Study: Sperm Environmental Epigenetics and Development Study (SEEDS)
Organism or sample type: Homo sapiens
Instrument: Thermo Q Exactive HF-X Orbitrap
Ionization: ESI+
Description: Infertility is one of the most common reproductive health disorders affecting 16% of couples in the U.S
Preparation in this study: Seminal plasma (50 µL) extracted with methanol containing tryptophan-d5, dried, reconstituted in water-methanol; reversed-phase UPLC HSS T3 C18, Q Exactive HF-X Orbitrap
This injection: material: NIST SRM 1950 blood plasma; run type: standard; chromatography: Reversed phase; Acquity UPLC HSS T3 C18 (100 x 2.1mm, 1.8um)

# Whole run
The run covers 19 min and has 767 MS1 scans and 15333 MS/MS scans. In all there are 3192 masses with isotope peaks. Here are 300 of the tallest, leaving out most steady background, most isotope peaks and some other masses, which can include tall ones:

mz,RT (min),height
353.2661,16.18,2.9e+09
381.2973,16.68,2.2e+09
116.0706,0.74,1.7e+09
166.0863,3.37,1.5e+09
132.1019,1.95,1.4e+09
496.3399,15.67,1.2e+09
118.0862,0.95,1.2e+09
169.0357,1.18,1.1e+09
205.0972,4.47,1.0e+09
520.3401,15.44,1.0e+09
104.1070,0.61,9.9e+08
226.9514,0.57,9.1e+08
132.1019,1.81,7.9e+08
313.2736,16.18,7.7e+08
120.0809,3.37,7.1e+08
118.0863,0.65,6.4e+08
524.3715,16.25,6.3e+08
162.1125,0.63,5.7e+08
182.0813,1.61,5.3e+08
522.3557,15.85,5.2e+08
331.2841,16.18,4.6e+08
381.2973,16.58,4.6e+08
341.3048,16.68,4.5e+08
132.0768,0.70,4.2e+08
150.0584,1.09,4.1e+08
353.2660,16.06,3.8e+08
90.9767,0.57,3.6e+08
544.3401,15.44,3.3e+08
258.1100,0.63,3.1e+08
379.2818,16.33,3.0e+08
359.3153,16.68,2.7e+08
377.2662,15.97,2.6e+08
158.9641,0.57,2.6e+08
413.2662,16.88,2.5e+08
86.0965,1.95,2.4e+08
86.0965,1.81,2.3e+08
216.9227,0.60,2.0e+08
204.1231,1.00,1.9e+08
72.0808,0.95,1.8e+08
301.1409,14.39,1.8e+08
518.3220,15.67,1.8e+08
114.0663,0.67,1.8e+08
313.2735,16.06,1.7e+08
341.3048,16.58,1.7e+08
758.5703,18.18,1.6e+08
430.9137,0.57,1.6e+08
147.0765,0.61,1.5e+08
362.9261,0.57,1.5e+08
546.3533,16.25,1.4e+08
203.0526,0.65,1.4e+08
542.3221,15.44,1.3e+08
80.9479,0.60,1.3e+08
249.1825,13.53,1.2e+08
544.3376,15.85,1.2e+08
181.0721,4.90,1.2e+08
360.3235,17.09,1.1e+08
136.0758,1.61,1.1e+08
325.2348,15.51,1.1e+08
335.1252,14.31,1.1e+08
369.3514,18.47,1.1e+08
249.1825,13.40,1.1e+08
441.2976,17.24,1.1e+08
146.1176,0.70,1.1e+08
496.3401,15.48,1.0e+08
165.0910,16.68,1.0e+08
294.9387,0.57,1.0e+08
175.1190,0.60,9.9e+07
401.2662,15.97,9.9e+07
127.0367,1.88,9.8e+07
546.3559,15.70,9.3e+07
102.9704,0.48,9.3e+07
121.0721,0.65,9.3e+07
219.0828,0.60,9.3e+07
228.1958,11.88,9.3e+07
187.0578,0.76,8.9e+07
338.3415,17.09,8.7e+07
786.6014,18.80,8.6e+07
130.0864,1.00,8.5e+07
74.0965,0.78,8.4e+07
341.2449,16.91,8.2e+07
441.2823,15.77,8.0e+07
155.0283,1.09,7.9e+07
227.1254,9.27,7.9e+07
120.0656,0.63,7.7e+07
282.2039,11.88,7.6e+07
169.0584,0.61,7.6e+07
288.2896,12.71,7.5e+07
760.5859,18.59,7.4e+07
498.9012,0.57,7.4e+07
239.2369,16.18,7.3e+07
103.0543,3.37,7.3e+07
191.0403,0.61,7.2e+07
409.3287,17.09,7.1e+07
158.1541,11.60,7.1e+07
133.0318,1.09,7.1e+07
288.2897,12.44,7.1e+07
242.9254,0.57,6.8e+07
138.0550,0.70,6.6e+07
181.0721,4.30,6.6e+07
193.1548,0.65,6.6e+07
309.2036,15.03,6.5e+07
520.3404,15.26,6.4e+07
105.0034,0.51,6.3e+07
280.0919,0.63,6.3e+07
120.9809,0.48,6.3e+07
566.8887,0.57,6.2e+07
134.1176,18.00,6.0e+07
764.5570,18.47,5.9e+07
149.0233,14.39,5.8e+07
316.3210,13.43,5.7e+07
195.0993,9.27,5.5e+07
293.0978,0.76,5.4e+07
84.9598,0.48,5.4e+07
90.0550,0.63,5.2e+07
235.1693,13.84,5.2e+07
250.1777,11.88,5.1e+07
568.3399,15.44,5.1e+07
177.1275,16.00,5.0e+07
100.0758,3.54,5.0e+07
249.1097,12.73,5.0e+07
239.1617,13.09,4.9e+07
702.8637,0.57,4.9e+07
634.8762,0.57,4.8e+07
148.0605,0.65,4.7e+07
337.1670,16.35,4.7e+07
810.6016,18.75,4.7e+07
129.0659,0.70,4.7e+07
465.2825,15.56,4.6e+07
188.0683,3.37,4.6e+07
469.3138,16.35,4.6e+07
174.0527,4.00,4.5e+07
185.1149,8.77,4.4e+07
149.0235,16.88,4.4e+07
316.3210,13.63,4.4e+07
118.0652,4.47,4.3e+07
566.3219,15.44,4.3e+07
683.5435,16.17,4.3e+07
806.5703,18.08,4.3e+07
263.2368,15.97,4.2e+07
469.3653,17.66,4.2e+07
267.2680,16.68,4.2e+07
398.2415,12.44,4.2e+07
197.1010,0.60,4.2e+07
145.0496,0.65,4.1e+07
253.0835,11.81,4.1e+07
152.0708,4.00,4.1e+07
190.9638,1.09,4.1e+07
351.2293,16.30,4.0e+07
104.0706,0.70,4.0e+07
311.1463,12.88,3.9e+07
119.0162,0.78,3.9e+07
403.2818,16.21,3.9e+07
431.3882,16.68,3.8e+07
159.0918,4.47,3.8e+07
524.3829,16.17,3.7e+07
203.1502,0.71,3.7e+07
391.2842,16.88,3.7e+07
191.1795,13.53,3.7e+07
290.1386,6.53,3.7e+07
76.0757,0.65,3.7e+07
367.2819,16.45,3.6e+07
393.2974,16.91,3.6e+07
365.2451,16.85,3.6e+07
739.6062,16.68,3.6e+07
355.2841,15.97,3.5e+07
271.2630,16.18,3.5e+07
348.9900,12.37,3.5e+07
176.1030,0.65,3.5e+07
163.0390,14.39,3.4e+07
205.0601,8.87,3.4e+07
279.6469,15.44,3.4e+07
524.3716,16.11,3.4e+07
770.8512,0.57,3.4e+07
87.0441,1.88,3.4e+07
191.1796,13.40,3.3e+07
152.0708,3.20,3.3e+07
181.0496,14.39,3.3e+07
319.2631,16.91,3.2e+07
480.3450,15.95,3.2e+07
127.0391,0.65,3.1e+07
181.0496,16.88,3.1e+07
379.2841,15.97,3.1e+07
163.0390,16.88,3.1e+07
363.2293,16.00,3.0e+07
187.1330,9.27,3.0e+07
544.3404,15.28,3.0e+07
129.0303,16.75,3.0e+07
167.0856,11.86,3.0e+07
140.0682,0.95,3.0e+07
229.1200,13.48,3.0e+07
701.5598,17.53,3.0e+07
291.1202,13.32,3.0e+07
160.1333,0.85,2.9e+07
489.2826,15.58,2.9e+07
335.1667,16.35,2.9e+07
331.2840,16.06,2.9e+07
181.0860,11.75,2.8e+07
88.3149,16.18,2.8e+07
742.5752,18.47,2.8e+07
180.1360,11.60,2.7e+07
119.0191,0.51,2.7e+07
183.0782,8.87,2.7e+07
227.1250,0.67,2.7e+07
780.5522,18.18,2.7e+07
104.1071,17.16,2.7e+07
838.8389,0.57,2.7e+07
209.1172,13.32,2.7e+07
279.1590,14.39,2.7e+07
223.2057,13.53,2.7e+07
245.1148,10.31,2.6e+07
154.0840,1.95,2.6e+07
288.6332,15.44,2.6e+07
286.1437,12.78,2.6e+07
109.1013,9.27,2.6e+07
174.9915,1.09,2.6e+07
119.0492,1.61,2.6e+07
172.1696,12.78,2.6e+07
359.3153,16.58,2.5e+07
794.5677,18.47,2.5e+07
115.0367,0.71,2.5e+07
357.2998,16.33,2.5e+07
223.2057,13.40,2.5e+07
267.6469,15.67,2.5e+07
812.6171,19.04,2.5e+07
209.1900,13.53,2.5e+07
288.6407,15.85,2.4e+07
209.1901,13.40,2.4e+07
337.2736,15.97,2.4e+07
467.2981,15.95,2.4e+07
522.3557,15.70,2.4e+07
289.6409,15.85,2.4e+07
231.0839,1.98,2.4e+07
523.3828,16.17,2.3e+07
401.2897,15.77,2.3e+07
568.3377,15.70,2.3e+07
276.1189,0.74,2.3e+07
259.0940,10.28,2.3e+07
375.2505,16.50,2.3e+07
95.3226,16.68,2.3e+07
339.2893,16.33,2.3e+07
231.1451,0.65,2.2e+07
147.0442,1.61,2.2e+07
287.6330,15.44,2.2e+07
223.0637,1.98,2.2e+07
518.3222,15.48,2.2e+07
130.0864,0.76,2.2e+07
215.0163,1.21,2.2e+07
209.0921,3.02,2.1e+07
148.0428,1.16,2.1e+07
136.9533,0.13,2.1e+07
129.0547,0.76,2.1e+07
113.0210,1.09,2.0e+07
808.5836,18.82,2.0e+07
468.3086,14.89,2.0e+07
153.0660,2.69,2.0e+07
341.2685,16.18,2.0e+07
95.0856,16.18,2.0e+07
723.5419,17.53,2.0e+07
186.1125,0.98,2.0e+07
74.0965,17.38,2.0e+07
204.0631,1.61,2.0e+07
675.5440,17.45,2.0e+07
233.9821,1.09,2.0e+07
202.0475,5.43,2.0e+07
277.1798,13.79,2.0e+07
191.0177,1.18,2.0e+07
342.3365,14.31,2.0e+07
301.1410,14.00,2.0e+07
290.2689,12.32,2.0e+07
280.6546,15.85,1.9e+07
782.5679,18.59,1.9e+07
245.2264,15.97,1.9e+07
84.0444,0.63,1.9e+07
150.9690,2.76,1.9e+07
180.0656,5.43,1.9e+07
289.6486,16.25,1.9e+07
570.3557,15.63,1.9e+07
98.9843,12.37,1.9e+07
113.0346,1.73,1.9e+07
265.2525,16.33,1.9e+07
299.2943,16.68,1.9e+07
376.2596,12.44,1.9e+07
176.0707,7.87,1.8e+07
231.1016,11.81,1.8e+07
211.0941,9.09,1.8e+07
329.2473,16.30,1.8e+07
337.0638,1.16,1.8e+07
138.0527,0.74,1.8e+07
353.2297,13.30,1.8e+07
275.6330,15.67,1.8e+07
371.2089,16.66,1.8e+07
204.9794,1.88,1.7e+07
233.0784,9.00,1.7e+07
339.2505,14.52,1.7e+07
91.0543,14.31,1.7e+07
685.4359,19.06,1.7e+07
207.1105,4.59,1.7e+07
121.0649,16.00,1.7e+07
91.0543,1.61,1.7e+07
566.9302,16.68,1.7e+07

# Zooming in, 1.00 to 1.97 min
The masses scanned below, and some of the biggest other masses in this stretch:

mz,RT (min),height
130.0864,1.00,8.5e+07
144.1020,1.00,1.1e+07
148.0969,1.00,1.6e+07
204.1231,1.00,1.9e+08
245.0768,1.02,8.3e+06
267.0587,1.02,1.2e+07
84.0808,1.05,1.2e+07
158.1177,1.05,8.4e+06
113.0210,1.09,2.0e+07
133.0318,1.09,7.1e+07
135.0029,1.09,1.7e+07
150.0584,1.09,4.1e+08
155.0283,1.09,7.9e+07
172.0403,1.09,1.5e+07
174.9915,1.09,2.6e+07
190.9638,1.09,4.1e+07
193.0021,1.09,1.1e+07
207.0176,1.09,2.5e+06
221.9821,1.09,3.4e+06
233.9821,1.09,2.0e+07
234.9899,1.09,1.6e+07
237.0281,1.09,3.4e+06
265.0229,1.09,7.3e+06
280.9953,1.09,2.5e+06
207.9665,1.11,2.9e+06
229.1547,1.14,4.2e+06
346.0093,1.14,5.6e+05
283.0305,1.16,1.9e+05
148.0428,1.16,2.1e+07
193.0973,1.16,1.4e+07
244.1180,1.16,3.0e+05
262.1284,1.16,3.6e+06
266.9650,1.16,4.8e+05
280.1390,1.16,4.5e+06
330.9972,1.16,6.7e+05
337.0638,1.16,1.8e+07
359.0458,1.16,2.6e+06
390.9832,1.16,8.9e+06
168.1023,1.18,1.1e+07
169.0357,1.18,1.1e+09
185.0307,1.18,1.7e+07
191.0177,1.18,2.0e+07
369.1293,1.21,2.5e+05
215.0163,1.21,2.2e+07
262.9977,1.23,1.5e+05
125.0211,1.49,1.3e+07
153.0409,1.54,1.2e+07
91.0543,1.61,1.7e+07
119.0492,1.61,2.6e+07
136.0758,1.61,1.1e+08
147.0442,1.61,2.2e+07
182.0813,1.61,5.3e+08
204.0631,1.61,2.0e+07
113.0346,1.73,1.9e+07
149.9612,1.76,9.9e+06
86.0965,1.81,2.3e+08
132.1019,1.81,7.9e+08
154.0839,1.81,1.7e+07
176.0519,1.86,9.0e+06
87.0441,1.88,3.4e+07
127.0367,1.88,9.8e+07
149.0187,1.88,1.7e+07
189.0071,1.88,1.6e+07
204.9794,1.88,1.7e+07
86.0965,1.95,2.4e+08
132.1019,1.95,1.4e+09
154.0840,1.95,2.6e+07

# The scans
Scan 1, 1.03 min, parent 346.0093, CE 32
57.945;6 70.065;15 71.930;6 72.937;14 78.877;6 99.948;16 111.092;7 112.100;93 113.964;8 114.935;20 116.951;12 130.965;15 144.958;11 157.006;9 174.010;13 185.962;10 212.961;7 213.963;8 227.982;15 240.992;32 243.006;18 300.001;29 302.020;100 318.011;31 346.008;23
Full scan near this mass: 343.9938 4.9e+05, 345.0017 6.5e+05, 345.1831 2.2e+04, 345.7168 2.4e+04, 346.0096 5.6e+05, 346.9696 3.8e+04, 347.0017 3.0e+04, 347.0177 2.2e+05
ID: Likely iron adduct ion: FeC10H14N2O8+.

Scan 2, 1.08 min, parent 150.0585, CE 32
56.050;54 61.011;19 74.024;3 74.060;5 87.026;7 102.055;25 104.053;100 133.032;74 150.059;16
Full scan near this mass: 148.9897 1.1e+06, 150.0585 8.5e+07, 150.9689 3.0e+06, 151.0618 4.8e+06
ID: Assigned ions: 133.032 C5H9O2S+, 104.053 C4H10NS+, 102.055 C4H8NO2+, 87.026 C4H7S+, 61.011 C2H5S+, 56.050 C3H6N+. Putatively Methionine (C5H11NO2S, [M+H]+): CSCCC(N)C(=O)O Isomers are not excluded.

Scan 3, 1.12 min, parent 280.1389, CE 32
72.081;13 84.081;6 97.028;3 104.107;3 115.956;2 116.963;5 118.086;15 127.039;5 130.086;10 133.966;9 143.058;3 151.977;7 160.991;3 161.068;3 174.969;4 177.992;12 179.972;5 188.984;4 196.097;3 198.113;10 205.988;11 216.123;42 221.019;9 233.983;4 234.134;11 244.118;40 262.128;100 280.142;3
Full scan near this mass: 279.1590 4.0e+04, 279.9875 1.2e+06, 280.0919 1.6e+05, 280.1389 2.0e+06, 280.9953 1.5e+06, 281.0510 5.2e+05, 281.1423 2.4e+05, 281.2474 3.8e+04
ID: Assigned ions: 262.128 C11H20NO6+, 244.118 C11H18NO5+, 216.123 C10H18NO4+, 118.086 C5H12NO2+. Ion C11H22NO7+, likely [M+H]+ of C11H21NO7; structure open. Likely class: Carboxylic acids and derivatives.
Ranked candidates for C11H21NO7 [M+H]+:
0.15 N-(1-Deoxy-1-fructosyl)valine, CC(C)C(NCC1(O)OC(CO)C(O)C1O)C(=O)O
0.08 CC(C)C(NCC(=O)C(O)C(O)C(O)CO)C(=O)O
0.07 N-(1-deoxy-fructopyranos-1-yl)-valine betaine, CC(C)C(NCC1(O)OCC(O)C(O)C1O)C(=O)O
0.70 not listed

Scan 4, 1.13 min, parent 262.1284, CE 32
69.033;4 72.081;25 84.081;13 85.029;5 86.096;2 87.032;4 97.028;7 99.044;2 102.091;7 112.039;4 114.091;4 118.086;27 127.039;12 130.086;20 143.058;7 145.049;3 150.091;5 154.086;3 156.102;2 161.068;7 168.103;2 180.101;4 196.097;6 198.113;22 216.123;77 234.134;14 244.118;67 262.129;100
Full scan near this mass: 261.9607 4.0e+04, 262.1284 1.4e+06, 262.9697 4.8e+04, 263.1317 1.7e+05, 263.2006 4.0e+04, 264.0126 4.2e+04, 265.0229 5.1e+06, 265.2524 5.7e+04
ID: Appears at about the same time as scan 3, and together they fit one molecule, C11H21NO7, as [M+H]+ there and [M+H-H2O]+ here. That would make the ion C11H20NO6+.

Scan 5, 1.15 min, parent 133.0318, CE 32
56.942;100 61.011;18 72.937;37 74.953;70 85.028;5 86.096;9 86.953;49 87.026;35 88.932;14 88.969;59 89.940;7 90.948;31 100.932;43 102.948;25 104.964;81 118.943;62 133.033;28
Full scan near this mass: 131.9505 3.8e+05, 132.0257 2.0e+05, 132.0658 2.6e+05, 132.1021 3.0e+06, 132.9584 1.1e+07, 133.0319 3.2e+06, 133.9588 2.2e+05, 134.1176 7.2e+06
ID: Elutes with scan 2, and together they fit one molecule, C5H11NO2S, as [M+H]+ there and [M+H-NH3]+ here. The ion is then C5H9O2S+.

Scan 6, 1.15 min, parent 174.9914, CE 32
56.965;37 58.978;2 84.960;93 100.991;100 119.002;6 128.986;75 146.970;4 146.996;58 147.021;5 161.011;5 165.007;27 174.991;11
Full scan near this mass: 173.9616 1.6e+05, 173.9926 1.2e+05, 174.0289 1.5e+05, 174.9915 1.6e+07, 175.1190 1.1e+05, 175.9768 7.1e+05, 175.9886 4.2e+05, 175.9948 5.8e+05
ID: Likely calcium adduct ion: CaC4H7O5+.

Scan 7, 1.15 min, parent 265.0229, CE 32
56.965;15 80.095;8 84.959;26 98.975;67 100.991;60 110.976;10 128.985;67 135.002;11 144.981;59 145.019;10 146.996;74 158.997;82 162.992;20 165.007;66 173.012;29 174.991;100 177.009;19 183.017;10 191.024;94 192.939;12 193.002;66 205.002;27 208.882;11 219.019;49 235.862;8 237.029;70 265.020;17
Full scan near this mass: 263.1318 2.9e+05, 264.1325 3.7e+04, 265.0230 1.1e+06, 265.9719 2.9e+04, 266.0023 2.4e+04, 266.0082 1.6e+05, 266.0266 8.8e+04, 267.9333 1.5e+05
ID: Likely calcium adduct ion: CaC7H13O8+.

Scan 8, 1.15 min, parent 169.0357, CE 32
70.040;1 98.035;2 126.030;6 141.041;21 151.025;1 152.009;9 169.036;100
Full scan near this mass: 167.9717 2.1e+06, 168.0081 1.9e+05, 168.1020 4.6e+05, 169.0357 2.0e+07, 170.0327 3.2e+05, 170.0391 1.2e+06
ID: C5H4N4O3, seen as [M+H]+. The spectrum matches Uric acid, O=c1[nH]c(=O)c2[nH]c(=O)[nH]c2[nH]1 (MSI level 2).

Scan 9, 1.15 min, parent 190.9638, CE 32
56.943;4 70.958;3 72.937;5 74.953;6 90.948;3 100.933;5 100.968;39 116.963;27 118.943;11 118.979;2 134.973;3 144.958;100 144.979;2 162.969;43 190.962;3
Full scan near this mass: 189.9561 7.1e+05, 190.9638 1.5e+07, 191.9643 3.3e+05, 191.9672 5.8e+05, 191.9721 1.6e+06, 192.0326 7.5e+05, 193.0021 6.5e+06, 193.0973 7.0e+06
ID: Reads as inorganic or metal-containing ion.

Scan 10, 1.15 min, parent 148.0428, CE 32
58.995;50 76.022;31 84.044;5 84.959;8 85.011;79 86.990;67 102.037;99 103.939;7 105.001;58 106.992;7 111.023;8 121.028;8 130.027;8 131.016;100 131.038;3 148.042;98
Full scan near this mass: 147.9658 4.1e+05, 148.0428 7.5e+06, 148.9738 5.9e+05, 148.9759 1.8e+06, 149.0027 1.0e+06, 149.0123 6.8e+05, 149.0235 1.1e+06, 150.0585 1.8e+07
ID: Assigned product ions: 131.016 C5H7O2S+, 102.037 C4H8NS+, 86.990 C3H3OS+, 85.011 C4H5S+. Ion formula C5H10NO2S+; adduct and structure open.

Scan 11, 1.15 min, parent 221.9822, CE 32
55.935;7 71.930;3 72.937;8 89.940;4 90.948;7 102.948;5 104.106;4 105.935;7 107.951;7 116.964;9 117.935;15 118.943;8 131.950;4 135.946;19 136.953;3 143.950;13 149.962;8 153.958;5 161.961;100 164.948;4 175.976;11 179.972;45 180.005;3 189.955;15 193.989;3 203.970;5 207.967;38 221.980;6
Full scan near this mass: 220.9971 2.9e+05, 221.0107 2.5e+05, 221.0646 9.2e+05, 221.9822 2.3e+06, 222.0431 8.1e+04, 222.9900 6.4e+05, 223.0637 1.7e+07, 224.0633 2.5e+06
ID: Reads as inorganic or metal-containing ion.

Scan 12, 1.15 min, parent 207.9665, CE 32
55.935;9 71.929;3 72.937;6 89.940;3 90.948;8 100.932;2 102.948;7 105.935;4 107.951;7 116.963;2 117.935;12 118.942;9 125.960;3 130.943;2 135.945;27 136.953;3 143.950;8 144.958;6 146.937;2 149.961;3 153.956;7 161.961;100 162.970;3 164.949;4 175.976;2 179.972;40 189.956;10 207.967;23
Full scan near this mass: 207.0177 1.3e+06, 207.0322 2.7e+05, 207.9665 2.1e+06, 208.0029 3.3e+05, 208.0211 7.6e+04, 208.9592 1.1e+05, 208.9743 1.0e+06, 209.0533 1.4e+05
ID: Reads as inorganic or metal-containing ion.

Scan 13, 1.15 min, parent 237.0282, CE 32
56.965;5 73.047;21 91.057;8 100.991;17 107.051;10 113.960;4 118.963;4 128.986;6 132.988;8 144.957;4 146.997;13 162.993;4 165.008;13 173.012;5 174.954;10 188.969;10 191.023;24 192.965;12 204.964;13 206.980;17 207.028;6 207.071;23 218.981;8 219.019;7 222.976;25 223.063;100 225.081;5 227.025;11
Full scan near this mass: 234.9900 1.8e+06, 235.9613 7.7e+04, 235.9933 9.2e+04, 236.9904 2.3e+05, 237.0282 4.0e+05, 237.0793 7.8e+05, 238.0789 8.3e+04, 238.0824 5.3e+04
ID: Likely calcium adduct ion: CaC7H12NO4Na+. The spectrum may be mixed.

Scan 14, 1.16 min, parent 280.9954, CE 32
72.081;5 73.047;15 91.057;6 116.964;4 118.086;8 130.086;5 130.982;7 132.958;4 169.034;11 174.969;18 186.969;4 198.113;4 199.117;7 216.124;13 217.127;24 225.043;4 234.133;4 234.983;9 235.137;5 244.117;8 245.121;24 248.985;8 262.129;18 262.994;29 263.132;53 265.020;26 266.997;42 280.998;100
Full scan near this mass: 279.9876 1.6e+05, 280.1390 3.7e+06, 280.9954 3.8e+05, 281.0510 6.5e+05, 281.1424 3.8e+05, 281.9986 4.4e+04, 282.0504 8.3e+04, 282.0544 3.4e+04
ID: By mass alone: 72.081 C4H10N+. The spectrum may be mixed.

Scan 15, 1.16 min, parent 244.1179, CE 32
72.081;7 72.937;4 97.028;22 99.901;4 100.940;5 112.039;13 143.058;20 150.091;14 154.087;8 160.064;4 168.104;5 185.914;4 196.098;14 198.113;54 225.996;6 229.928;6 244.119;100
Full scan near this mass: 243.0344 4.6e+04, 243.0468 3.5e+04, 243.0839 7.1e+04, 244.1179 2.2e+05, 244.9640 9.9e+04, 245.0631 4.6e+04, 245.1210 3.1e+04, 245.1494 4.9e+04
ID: Comes out with scan 3, and together they fit one molecule, C11H21NO7, as [M+H]+ there and [M+H-2H2O]+ here. So this ion is probably C11H18NO5+.

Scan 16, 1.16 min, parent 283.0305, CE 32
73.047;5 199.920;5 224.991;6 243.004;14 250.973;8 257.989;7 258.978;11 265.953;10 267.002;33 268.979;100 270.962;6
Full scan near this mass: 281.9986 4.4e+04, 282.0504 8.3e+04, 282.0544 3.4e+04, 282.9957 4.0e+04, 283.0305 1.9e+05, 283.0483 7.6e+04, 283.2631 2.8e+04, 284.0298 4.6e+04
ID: Reads as inorganic or metal-containing ion.

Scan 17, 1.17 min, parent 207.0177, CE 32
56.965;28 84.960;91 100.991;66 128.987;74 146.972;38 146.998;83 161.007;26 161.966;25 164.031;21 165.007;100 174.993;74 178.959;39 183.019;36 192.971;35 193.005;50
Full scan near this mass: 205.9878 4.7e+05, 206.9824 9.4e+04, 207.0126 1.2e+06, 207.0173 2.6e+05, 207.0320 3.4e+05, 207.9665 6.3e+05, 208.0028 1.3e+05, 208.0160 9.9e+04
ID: Likely calcium adduct ion: CaC6H10NO3Na+. The spectrum may be mixed.

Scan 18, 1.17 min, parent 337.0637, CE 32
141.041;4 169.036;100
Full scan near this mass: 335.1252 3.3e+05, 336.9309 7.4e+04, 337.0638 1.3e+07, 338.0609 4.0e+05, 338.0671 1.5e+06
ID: Elutes with scan 8, and the two masses fit one molecule, C5H4N4O3, as [M+H]+ there and [2M+H]+ here. The ion is then C10H9N8O6+.

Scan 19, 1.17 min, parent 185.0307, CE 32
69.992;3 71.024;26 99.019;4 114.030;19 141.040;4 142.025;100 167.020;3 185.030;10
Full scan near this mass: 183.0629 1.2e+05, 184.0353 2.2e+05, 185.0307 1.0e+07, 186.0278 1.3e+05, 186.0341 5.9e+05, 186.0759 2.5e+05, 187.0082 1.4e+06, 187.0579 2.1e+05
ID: Assigned ions: 142.025 C4H4N3O3+, 114.030 C3H4N3O2+, 71.024 C2H3N2O+. Ion C5H5N4O4+, likely [M+H]+ of C5H4N4O4; structure open. Likely class: Imidazopyrimidines.
Ranked candidates for C5H4N4O4 [M+H]+:
0.36 5-Hydroxyisourate, O=C1N=C(O)C2(O)NC(O)=NC2=N1
0.22 1,3,6,8-Tetraazaspiro[4.4]nonane-2,4,7,9-tetrone, O=C1NC(=O)C2(N1)NC(=O)NC2=O
0.10 4-hydroxy-3,9-dihydropurine-2,6,8-trione, O=C1N=C2C(=O)NC(=O)NC2(O)N1
0.07 O=C1NC(=O)C23NC(=O)NC2(N1)O3
0.07 8,8-dihydroxy-3H-purine-2,6-dione, O=c1[nH]c(=O)c2c([nH]1)=NC(O)(O)N=2
0.18 not listed

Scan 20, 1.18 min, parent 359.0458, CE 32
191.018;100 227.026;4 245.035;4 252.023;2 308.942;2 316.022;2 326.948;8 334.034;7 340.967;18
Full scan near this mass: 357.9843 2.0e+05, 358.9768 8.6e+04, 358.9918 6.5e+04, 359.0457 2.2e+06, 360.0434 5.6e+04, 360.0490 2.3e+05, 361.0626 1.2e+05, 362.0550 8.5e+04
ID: Elutes with scan 8, and the two masses fit one molecule, C5H4N4O3, as [M+H]+ there and [2M+Na]+ here. The ion is then C10H8N8NaO6+.

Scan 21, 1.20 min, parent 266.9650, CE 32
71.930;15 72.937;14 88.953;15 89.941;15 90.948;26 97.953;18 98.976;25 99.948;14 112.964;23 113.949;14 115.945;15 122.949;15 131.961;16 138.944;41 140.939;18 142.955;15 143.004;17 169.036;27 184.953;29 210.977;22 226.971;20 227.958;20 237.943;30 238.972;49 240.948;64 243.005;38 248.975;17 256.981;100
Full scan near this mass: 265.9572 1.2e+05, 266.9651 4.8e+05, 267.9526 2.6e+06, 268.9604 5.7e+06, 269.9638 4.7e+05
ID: Reads as inorganic or metal-containing ion.

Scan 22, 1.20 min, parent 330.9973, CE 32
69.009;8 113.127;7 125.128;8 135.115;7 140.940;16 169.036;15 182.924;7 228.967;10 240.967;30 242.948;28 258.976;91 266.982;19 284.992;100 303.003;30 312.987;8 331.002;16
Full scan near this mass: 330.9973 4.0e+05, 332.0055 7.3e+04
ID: Reads as inorganic or metal-containing ion.

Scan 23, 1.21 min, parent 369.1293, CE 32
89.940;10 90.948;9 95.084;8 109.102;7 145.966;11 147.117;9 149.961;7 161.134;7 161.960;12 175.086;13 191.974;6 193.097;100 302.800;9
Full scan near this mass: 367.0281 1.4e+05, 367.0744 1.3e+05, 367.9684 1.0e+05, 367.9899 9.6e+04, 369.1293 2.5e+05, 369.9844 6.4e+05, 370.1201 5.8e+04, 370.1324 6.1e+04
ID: Losses from the precursor: C6H8O6 to 193.097. Assigned product ions: 193.097 C10H13N2O2+, 175.086 C10H11N2O+, 147.117 C11H15+. Tentative composition C16H21N2O8+.
Ranked candidates for C16H20N2O8 [M+H]+:
0.44 3-hydroxycotinine glucuronide, CN1C(=O)C(OC2OC(C(=O)O)C(O)C(O)C2O)CC1c1cccnc1
0.56 not listed

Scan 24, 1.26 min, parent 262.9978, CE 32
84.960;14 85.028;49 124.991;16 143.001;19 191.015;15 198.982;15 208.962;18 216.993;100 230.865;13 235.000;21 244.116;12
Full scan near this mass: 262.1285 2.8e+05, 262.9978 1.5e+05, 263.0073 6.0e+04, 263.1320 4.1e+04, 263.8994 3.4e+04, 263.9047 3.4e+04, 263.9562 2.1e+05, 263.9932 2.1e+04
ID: Losses from the precursor: CH2O2 to 216.993, CH2O2 + H2O to 198.982. By mass alone: 85.028 C4H5O2+. Formula candidates: C7H9N2O5P2+ 0.14.

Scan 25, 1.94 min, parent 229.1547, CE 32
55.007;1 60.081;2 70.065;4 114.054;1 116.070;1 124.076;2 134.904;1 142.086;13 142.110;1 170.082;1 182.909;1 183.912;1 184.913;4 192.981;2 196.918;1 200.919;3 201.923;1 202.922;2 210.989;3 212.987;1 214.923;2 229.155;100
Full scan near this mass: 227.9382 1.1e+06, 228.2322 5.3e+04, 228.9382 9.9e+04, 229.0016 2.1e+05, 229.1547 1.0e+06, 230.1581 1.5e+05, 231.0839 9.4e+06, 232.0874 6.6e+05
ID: Peaks explained: 142.086 C7H12NO2+, 124.076 C7H10NO+, 70.065 C4H8N+, 60.081 C3H10N+. [M]+ of C11H21N2O3, probably Tmap, CC(C(=O)N1CCCC1C(=O)[O-])[N+](C)(C)C.

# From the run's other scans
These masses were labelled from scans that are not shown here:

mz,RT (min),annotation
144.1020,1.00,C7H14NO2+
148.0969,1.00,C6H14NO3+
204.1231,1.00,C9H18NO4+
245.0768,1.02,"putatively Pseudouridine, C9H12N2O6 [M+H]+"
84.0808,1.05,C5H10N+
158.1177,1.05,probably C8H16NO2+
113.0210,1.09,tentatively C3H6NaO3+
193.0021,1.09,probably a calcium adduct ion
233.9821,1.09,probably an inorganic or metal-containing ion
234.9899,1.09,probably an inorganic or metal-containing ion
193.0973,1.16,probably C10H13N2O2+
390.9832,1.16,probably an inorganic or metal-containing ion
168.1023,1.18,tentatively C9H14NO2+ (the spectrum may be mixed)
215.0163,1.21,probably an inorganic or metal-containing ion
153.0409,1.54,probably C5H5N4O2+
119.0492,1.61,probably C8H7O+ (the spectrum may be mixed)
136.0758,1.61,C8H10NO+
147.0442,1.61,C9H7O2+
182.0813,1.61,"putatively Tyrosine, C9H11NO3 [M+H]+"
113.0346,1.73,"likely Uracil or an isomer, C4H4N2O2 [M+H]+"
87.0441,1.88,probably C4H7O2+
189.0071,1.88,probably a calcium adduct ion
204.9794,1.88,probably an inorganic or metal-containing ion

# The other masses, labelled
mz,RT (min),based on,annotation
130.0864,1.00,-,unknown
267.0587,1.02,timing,probably [M+Na]+ of the molecule that gives 245.0768 (putatively Pseudouridine)
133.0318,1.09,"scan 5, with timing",probably [M+H-NH3]+ of the molecule that gives 150.0584 (putatively Methionine)
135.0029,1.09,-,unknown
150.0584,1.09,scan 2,"putatively Methionine, C5H11NO2S [M+H]+"
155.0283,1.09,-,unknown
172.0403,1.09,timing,probably [M+Na]+ of the molecule that gives 150.0584 (putatively Methionine)
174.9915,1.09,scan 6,probably a calcium adduct ion
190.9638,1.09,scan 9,probably an inorganic or metal-containing ion
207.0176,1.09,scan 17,probably a calcium adduct ion
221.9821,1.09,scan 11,probably an inorganic or metal-containing ion
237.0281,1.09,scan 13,probably a calcium adduct ion
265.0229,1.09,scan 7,probably a calcium adduct ion
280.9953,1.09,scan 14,unknown
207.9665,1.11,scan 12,probably an inorganic or metal-containing ion
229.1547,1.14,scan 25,"likely Tmap, C11H21N2O3 [M]+"
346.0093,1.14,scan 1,probably an iron adduct ion
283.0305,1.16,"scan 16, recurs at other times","probably an inorganic or metal-containing ion (perhaps background, or a peak's tail)"
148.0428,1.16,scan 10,C5H10NO2S+
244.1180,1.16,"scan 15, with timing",probably [M+H-2H2O]+ of the molecule that gives 280.1390 (C11H21NO7)
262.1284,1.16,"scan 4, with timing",probably [M+H-H2O]+ of the molecule that gives 280.1390 (C11H21NO7)
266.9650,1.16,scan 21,probably an inorganic or metal-containing ion
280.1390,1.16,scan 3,probably C11H21NO7 [M+H]+
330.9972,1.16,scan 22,probably an inorganic or metal-containing ion
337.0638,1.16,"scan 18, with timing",probably [2M+H]+ of the molecule that gives 169.0357 (putatively Uric acid)
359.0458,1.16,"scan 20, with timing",probably [2M+Na]+ of the molecule that gives 169.0357 (putatively Uric acid)
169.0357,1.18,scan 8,"putatively Uric acid, C5H4N4O3 [M+H]+"
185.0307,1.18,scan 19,probably C5H4N4O4 [M+H]+
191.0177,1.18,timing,probably [M+Na]+ of the molecule that gives 169.0357 (putatively Uric acid)
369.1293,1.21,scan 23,tentatively C16H21N2O8+
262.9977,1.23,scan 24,unknown
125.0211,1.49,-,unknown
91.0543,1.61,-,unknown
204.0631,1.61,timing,probably [M+Na]+ of the molecule that gives 182.0813 (putatively Tyrosine)
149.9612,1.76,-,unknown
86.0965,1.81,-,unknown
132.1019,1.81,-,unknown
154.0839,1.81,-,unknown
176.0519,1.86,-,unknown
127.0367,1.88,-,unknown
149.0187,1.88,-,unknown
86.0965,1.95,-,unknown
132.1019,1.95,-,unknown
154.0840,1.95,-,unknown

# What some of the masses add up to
- At 1.02 min, 2 masses probably come from one molecule, putatively Pseudouridine (C9H12N2O6): 245.0768 [M+H]+ and 267.0587 [M+Na]+.
- At 1.09 min, 3 masses probably come from one molecule, putatively Methionine (C5H11NO2S): 150.0584 [M+H]+, 172.0403 [M+Na]+ and 133.0318 [M+H-NH3]+.
- At 1.16 min, 3 masses probably come from one molecule, C11H21NO7: 280.1390 [M+H]+, 262.1284 [M+H-H2O]+ and 244.1180 [M+H-2H2O]+.
- At 1.18 min, 4 masses probably come from one molecule, putatively Uric acid (C5H4N4O3): 169.0357 [M+H]+, 191.0177 [M+Na]+, 337.0638 [2M+H]+ and 359.0458 [2M+Na]+.
- At 1.61 min, 2 masses probably come from one molecule, putatively Tyrosine (C9H11NO3): 182.0813 [M+H]+ and 204.0631 [M+Na]+.